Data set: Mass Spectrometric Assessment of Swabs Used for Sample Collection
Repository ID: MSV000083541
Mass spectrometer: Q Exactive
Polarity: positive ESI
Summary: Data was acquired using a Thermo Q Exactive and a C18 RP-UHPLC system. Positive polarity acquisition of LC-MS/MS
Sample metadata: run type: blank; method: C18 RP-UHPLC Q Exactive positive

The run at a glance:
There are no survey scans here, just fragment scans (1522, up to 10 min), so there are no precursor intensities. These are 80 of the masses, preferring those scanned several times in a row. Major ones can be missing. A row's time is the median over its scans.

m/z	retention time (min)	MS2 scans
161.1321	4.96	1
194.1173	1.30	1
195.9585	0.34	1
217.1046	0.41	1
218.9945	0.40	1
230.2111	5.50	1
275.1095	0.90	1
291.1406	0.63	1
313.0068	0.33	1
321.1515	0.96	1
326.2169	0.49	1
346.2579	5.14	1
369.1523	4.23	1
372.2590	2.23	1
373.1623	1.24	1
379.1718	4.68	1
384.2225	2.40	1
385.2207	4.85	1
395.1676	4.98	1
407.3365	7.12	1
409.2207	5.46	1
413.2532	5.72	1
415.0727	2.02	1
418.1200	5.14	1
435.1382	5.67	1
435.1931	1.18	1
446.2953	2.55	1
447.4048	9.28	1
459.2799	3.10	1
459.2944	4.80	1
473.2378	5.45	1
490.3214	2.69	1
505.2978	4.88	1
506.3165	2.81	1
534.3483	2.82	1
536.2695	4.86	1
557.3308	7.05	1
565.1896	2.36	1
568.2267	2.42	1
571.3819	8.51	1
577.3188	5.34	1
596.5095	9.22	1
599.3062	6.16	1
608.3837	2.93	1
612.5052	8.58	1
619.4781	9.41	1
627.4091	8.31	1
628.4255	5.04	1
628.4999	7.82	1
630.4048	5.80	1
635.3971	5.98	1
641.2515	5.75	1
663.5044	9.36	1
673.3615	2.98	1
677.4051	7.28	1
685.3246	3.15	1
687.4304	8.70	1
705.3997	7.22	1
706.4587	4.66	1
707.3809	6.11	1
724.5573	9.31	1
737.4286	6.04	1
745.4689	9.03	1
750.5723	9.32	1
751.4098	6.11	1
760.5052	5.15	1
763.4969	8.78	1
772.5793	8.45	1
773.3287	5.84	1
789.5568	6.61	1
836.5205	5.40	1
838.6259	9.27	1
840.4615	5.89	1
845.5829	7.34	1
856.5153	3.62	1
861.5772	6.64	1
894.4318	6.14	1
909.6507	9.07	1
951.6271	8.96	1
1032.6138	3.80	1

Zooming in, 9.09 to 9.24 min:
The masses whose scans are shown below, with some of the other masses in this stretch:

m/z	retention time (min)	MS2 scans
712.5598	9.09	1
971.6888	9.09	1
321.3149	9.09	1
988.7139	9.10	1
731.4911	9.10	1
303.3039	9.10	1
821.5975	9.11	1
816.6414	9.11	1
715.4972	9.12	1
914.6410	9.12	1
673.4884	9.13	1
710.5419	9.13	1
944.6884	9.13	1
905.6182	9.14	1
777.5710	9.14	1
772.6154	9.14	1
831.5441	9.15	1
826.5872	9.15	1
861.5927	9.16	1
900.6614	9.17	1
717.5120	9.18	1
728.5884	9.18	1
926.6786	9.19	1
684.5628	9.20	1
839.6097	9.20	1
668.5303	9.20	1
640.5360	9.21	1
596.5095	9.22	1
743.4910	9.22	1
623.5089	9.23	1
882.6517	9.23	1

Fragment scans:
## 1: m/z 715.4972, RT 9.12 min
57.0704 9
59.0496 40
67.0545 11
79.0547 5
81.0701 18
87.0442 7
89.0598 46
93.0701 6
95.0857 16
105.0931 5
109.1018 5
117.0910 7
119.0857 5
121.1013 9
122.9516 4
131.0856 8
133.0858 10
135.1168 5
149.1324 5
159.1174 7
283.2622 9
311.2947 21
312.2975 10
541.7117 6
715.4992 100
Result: Ranked ion formulas (unconfirmed): C39H71O11+, score 0.47. By mass alone: 159.1174 C12H15+, 149.1324 C11H17+, 135.1168 C10H15+, 121.1013 C9H13+, 119.0857 C9H11+, 117.0910 C6H13O2+, 109.1018 C8H13+, 95.0857 C7H11+, 93.0701 C7H9+, 89.0598 C4H9O2+, 87.0442 C4H7O2+, 81.0701 C6H9+, 79.0547 C6H7+, 67.0545 C5H7+, 59.0496 C3H7O+, 57.0704 C4H9+.

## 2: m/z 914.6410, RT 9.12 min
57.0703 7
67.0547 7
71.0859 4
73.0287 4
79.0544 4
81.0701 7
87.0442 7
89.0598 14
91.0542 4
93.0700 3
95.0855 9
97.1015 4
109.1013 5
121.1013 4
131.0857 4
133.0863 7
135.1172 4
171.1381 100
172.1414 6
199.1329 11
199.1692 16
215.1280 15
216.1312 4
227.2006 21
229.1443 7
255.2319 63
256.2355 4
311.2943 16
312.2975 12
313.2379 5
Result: By mass alone: 171.1381 C10H19O2+, 95.0855 C7H11+, 89.0598 C4H9O2+, 87.0442 C4H7O2+, 81.0701 C6H9+, 67.0547 C5H7+, 57.0703 C4H9+.

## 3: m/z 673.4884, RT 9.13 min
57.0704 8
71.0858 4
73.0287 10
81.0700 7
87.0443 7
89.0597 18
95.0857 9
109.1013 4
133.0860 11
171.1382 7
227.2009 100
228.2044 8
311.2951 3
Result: Ion formula probably C35H70NaO10+. Another ion of the same compound would help confirm this.
Annotated peaks:
- m/z 57.0704 C4H9+
- m/z 73.0287 C3H5O2+
- m/z 81.0700 C6H9+
- m/z 87.0443 C4H7O2+
- m/z 95.0857 C7H11+
- m/z 171.1382 C10H19O2+
- m/z 227.2009 C14H27O2+

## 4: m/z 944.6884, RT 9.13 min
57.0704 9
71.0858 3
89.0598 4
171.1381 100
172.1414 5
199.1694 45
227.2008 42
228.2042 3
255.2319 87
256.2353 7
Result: Likely formula C48H94O16 ([M+NH4]+, ion C48H98NO16+). Class: Glycerolipids.
Annotated peaks:
- m/z 57.0704 C4H9+
- m/z 89.0598 C4H9O2+
- m/z 171.1381 C10H19O2+
- m/z 199.1694 C12H23O2+
- m/z 227.2008 C14H27O2+
- m/z 255.2319 C16H31O2+
Ranked candidates for C48H94O16 [M+NH4]+:
- CCCCCCCCCCCCCC(=O)OCCOCCOCCOCCOCCOCCOCCOCCOCCOCCOCCOCCOCCOC(=O)CCCCCCC (in silico) (11%)
- CCCCCCCCCCCC(=O)OCCOCCOCCOCCOCCOCCOCCOCCOCCOCCOCCOCCOCCOC(=O)CCCCCCCCC (in silico) (10%)
- other (79%)

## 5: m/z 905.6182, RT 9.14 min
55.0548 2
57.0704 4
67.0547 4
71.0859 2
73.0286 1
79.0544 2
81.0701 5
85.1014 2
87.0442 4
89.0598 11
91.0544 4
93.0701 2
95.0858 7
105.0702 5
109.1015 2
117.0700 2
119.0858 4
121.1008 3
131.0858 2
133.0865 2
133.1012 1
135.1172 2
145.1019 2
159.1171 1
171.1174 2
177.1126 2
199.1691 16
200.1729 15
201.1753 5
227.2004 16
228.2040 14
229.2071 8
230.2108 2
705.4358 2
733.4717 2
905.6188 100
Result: Likely formula C46H90O15 ([M+Na]+, ion C46H90NaO15+). Another ion of the same compound would help confirm this.
Annotated peaks:
- m/z 55.0548 C4H7+
- m/z 57.0704 C4H9+
- m/z 67.0547 C5H7+
- m/z 71.0859 C5H11+
- m/z 73.0286 C3H5O2+
- m/z 79.0544 C6H7+
- m/z 81.0701 C6H9+
- m/z 85.1014 C6H13+
- m/z 87.0442 C4H7O2+
- m/z 89.0598 C4H9O2+
- m/z 91.0544 C7H7+
- m/z 93.0701 C7H9+
- m/z 95.0858 C7H11+
- m/z 105.0702 C8H9+
- m/z 109.1015 C8H13+
- m/z 117.0700 C9H9+
- m/z 119.0858 C9H11+
- m/z 121.1008 C9H13+
- m/z 135.1172 C10H15+
- m/z 145.1019 C11H13+
- m/z 159.1171 C12H15+
- m/z 171.1174 C13H15+
- m/z 199.1691 C12H23O2+
- m/z 227.2004 C14H27O2+
- m/z 733.4717 C36H70NaO13+
- m/z 905.6188 C46H90NaO15+ precursor

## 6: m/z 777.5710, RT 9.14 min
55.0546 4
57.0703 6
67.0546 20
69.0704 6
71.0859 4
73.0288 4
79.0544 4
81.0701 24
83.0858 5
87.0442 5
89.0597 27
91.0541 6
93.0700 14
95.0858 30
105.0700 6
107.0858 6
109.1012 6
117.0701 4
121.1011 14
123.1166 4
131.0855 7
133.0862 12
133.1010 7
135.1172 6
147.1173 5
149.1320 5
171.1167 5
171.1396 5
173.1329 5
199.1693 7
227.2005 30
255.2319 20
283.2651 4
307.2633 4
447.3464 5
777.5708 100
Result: Tentatively CCCCCCCCCCCCCCCCCCOCCOCCOCCOCCOCCOCCOCCOCCOCCOCCOCCO or a related isomer (C40H82O12, [M+Na]+). Class: Organooxygen compounds. Another ion of the same compound would help confirm this.
Annotated peaks:
- m/z 55.0546 C4H7+
- m/z 57.0703 C4H9+
- m/z 67.0546 C5H7+
- m/z 69.0704 C5H9+
- m/z 71.0859 C5H11+
- m/z 73.0288 C3H5O2+
- m/z 79.0544 C6H7+
- m/z 81.0701 C6H9+
- m/z 83.0858 C6H11+
- m/z 87.0442 C4H7O2+
- m/z 89.0597 C4H9O2+
- m/z 91.0541 C7H7+
- m/z 93.0700 C7H9+
- m/z 95.0858 C7H11+
- m/z 105.0700 C8H9+
- m/z 107.0858 C8H11+
- m/z 109.1012 C8H13+
- m/z 117.0701 C9H9+
- m/z 121.1011 C9H13+
- m/z 123.1166 C9H15+
- m/z 135.1172 C10H15+
- m/z 147.1173 C11H15+
- m/z 149.1320 C11H17+
- m/z 171.1167 C13H15+
- m/z 173.1329 C13H17+
- m/z 199.1693 C12H23O2+
- m/z 227.2005 C14H27O2+
- m/z 255.2319 C16H31O2+
- m/z 307.2633 C20H35O2+
- m/z 777.5708 C40H82NaO12+ precursor

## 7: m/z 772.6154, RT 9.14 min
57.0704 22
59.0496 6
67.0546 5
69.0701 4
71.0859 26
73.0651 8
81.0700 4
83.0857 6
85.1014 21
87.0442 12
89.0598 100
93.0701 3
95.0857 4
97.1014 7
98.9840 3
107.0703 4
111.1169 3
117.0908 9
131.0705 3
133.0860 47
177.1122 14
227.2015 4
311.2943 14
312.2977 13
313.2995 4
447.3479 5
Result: Elutes with scan 6, and together they fit one molecule, C40H82O12, as [M+Na]+ there and [M+NH4]+ here. Tentatively CCCCCCCCCCCCCCCCCCOCCOCCOCCOCCOCCOCCOCCOCCOCCOCCOCCO or a related isomer (C40H82O12, [M+NH4]+). Class: Organooxygen compounds.
Annotated peaks:
- m/z 57.0704 C4H9+
- m/z 59.0496 C3H7O+
- m/z 67.0546 C5H7+
- m/z 69.0701 C5H9+
- m/z 71.0859 C5H11+
- m/z 73.0651 C4H9O+
- m/z 83.0857 C6H11+
- m/z 85.1014 C6H13+
- m/z 87.0442 C4H7O2+
- m/z 89.0598 C4H9O2+
- m/z 95.0857 C7H11+
- m/z 97.1014 C7H13+
- m/z 117.0908 C6H13O2+
- m/z 227.2015 C14H27O2+
- m/z 311.2943 C20H39O2+

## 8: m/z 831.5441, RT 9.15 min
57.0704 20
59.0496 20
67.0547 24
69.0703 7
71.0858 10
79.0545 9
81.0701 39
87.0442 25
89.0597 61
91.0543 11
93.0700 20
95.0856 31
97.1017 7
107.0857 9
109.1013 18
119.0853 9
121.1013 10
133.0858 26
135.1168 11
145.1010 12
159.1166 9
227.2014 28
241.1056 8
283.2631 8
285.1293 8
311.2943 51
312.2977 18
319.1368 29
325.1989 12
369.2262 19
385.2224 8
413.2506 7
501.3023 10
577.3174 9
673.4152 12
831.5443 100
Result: By mass alone: 159.1166 C12H15+, 145.1010 C11H13+, 135.1168 C10H15+, 121.1013 C9H13+, 119.0853 C9H11+, 109.1013 C8H13+, 107.0857 C8H11+, 97.1017 C7H13+, 95.0856 C7H11+, 93.0700 C7H9+, 91.0543 C7H7+, 89.0597 C4H9O2+, 87.0442 C4H7O2+, 81.0701 C6H9+, 79.0545 C6H7+, 71.0858 C5H11+, 69.0703 C5H9+, 67.0547 C5H7+, 59.0496 C3H7O+, 57.0704 C4H9+.

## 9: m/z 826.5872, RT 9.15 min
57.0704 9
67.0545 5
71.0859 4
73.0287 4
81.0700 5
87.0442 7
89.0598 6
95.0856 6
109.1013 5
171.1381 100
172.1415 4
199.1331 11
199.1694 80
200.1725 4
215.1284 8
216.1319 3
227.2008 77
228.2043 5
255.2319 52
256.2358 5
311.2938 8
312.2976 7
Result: By mass alone: 171.1381 C10H19O2+, 95.0856 C7H11+, 89.0598 C4H9O2+, 87.0442 C4H7O2+, 81.0700 C6H9+, 67.0545 C5H7+, 57.0704 C4H9+.

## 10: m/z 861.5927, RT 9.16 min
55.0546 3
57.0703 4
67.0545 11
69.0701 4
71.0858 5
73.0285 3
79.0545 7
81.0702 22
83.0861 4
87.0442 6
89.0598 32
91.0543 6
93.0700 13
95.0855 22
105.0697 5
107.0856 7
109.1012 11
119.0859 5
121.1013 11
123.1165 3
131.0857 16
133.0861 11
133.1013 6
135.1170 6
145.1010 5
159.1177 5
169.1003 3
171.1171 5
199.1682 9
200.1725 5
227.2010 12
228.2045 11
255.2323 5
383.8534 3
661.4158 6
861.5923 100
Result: Likely formula C44H86O14 ([M+Na]+, ion C44H86NaO14+).
Annotated peaks:
- m/z 55.0546 C4H7+
- m/z 57.0703 C4H9+
- m/z 67.0545 C5H7+
- m/z 69.0701 C5H9+
- m/z 71.0858 C5H11+
- m/z 73.0285 C3H5O2+
- m/z 79.0545 C6H7+
- m/z 81.0702 C6H9+
- m/z 83.0861 C6H11+
- m/z 87.0442 C4H7O2+
- m/z 89.0598 C4H9O2+
- m/z 91.0543 C7H7+
- m/z 93.0700 C7H9+
- m/z 95.0855 C7H11+
- m/z 105.0697 C8H9+
- m/z 107.0856 C8H11+
- m/z 109.1012 C8H13+
- m/z 119.0859 C9H11+
- m/z 121.1013 C9H13+
- m/z 123.1165 C9H15+
- m/z 135.1170 C10H15+
- m/z 145.1010 C11H13+
- m/z 159.1177 C12H15+
- m/z 169.1003 C13H13+
- m/z 171.1171 C13H15+
- m/z 227.2010 C14H27O2+
- m/z 255.2323 C16H31O2+
- m/z 661.4158 C32H62NaO12+
- m/z 861.5923 C44H86NaO14+ precursor
Ranked candidates for C44H86O14 [M+Na]+:
- CCCCCCCCCCCC(=O)OCCOCCOCCOCCOCCOCCOCCOCCOCCOCCOCCOC(=O)CCCCCCCCC (38%)
- other (62%)

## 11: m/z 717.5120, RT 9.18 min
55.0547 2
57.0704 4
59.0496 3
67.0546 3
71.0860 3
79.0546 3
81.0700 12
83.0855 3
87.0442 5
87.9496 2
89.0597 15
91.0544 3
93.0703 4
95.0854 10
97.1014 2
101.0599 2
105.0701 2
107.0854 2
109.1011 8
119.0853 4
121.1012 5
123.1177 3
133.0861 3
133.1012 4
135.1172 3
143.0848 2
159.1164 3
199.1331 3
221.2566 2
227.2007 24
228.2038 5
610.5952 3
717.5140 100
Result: Likely formula C37H74O11 ([M+Na]+, ion C37H74NaO11+). Another ion of the same compound would help confirm this.
Annotated peaks:
- m/z 55.0547 C4H7+
- m/z 57.0704 C4H9+
- m/z 59.0496 C3H7O+
- m/z 67.0546 C5H7+
- m/z 71.0860 C5H11+
- m/z 79.0546 C6H7+
- m/z 81.0700 C6H9+
- m/z 83.0855 C6H11+
- m/z 87.0442 C4H7O2+
- m/z 91.0544 C7H7+
- m/z 93.0703 C7H9+
- m/z 95.0854 C7H11+
- m/z 97.1014 C7H13+
- m/z 101.0599 C5H9O2+
- m/z 105.0701 C8H9+
- m/z 107.0854 C8H11+
- m/z 109.1011 C8H13+
- m/z 119.0853 C9H11+
- m/z 121.1012 C9H13+
- m/z 123.1177 C9H15+
- m/z 135.1172 C10H15+
- m/z 143.0848 C11H11+
- m/z 159.1164 C12H15+
- m/z 199.1331 C11H19O3+
- m/z 227.2007 C14H27O2+
- m/z 717.5140 C37H74NaO11+ precursor

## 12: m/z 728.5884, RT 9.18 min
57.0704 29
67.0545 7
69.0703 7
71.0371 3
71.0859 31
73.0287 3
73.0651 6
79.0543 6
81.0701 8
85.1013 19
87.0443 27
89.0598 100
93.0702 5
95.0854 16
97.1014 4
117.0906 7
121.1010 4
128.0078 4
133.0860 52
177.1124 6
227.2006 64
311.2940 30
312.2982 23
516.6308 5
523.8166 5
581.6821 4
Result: Tentatively CCCCCCCCCCCCCCCCCCOCCOCCOCCOCCOCCOCCOCCOCCOCCOCCO or a related isomer (C38H78O11, [M+NH4]+). Class: Organooxygen compounds.
Annotated peaks:
- m/z 57.0704 C4H9+
- m/z 67.0545 C5H7+
- m/z 69.0703 C5H9+
- m/z 71.0859 C5H11+
- m/z 73.0651 C4H9O+
- m/z 79.0543 C6H7+
- m/z 81.0701 C6H9+
- m/z 85.1013 C6H13+
- m/z 87.0443 C4H7O2+
- m/z 93.0702 C7H9+
- m/z 95.0854 C7H11+
- m/z 97.1014 C7H13+
- m/z 117.0906 C6H13O2+
- m/z 121.1010 C9H13+
- m/z 227.2006 C14H27O2+
- m/z 311.2940 C20H39O2+

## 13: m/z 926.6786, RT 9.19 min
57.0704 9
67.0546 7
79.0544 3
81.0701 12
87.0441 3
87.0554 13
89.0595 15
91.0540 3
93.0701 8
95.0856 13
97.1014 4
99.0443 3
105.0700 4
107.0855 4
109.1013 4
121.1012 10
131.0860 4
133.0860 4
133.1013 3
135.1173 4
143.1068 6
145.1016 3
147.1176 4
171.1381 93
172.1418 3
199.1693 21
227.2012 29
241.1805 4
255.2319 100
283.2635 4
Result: Ion formula probably C48H96NO15+. Another ion of the same compound would help confirm this.
Annotated peaks:
- m/z 57.0704 C4H9+
- m/z 67.0546 C5H7+
- m/z 81.0701 C6H9+
- m/z 89.0595 C4H9O2+
- m/z 93.0701 C7H9+
- m/z 95.0856 C7H11+
- m/z 105.0700 C8H9+
- m/z 121.1012 C9H13+
- m/z 143.1068 C8H15O2+
- m/z 171.1381 C10H19O2+
- m/z 199.1693 C12H23O2+
- m/z 227.2012 C14H27O2+
- m/z 241.1805 C14H25O3+
- m/z 255.2319 C16H31O2+

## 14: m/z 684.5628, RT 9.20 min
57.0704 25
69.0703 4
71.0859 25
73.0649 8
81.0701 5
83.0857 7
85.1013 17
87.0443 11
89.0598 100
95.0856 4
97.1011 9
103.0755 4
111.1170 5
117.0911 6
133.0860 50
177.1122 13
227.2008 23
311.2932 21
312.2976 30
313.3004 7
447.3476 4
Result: Likely formula C36H74O10 ([M+NH4]+, ion C36H78NO10+). Class: Organooxygen compounds.
Annotated peaks:
- m/z 57.0704 C4H9+
- m/z 69.0703 C5H9+
- m/z 71.0859 C5H11+
- m/z 73.0649 C4H9O+
- m/z 81.0701 C6H9+
- m/z 83.0857 C6H11+
- m/z 85.1013 C6H13+
- m/z 87.0443 C4H7O2+
- m/z 97.1011 C7H13+
- m/z 111.1170 C8H15+
- m/z 117.0911 C6H13O2+
- m/z 227.2008 C14H27O2+
Ranked candidates for C36H74O10 [M+NH4]+:
- CCCCCCCCCCCCCCCCCCOCCOCCOCCOCCOCCOCCOCCOCCOCCO (18%)
- CCCCCCCCCCCCCCOCC(C)OCC(C)OCC(C)OCC(C)OCCOCCOCCOCCOCCO (12%)
- CCCCCCCCCCCCCCCCOCC(C)OCC(C)OCCOCCOCCOCCOCCOCCOCCO (11%)
- CCCCCCCCCCCCCCCOCC(C)OCC(C)OCC(C)OCCOCCOCCOCCOCCOCCO (7%)
- CCCCCCCCCCCCCOCC(C)OCC(C)OCC(C)OCC(C)OCC(C)OCCOCCOCCOCCO (4%)
- other (48%)

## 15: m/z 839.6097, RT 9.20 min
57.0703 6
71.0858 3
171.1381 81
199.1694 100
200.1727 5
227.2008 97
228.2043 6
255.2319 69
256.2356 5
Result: Elutes with scan 10, and together they fit one molecule, C44H86O14, as [M+Na]+ there and [M+H]+ here. That would make the ion C44H87O14+.
Annotated peaks:
- m/z 57.0703 C4H9+
- m/z 171.1381 C10H19O2+
- m/z 199.1694 C12H23O2+
- m/z 227.2008 C14H27O2+
- m/z 255.2319 C16H31O2+

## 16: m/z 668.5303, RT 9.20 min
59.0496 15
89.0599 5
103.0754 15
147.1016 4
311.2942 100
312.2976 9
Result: Likely CCCCCCCCCCCCCCCCCC(=O)OCCOCCOCCOCCOCCOCCOCCOCCOC or a close isomer (C35H70O10, [M+NH4]+).
Annotated peaks:
- m/z 59.0496 C3H7O+
- m/z 103.0754 C5H11O2+
- m/z 311.2942 C20H39O2+

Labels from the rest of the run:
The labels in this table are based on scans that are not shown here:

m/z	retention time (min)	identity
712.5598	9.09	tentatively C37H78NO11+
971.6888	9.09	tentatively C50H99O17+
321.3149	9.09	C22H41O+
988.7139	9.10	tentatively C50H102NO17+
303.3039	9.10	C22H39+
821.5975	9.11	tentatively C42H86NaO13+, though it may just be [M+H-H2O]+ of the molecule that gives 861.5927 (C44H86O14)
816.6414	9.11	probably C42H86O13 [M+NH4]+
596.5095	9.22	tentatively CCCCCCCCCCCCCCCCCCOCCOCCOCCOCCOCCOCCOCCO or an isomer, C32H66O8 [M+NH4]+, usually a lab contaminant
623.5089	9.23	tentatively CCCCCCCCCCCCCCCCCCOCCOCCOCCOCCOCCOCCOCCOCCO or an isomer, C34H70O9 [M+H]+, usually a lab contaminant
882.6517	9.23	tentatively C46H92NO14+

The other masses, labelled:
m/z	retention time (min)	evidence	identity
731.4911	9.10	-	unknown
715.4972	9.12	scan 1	unknown
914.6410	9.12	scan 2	unknown
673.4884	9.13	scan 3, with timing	probably [M+Na]+ of the molecule that gives 668.5303 (C35H70O10), usually a lab contaminant
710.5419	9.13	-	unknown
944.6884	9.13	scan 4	probably C48H94O16 [M+NH4]+
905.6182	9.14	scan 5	probably C46H90O15 [M+Na]+
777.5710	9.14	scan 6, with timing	probably [M+Na]+ of the molecule that gives 772.6154 (C40H82O12), usually a lab contaminant
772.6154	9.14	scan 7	tentatively CCCCCCCCCCCCCCCCCCOCCOCCOCCOCCOCCOCCOCCOCCOCCOCCOCCO or an isomer, C40H82O12 [M+NH4]+, usually a lab contaminant
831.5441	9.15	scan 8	unknown
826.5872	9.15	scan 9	unknown
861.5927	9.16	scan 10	probably C44H86O14 [M+Na]+
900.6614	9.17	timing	probably [M+NH4]+ of the molecule that gives 905.6182 (C46H90O15)
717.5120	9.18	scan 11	probably C37H74O11 [M+Na]+
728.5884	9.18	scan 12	tentatively CCCCCCCCCCCCCCCCCCOCCOCCOCCOCCOCCOCCOCCOCCOCCOCCO or an isomer, C38H78O11 [M+NH4]+, usually a lab contaminant
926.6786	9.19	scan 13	tentatively C48H96NO15+
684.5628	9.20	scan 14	probably C36H74O10 [M+NH4]+
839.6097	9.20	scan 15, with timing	probably [M+H]+ of the molecule that gives 861.5927 (C44H86O14)
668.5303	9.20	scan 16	likely CCCCCCCCCCCCCCCCCC(=O)OCCOCCOCCOCCOCCOCCOCCOCCOC or an isomer, C35H70O10 [M+NH4]+, usually a lab contaminant
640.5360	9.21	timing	probably [M+NH4]+ of the molecule that gives 623.5089 (tentatively CCCCCCCCCCCCCCCCCCOCCOCCOCCOCCOCCOCCOCCOCCO or an isomer), usually a lab contaminant
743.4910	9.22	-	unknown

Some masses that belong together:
- At 9.14 min, 2 masses probably come from one molecule, C46H90O15: 905.6182 [M+Na]+ and 900.6614 [M+NH4]+.
- At 9.14 min, 2 masses probably come from one molecule, tentatively CCCCCCCCCCCCCCCCCCOCCOCCOCCOCCOCCOCCOCCOCCOCCOCCOCCO or an isomer (C40H82O12), usually a lab contaminant: 772.6154 [M+NH4]+ and 777.5710 [M+Na]+.
- At 9.16 min, 2 masses probably come from one molecule, C44H86O14: 861.5927 [M+Na]+ and 839.6097 [M+H]+.
- At 9.20 min, 2 masses probably come from one molecule, likely CCCCCCCCCCCCCCCCCC(=O)OCCOCCOCCOCCOCCOCCOCCOCCOC or an isomer (C35H70O10), usually a lab contaminant: 668.5303 [M+NH4]+ and 673.4884 [M+Na]+.
- At 9.23 min, 2 masses probably come from one molecule, tentatively CCCCCCCCCCCCCCCCCCOCCOCCOCCOCCOCCOCCOCCOCCO or an isomer (C34H70O9), usually a lab contaminant: 623.5089 [M+H]+ and 640.5360 [M+NH4]+.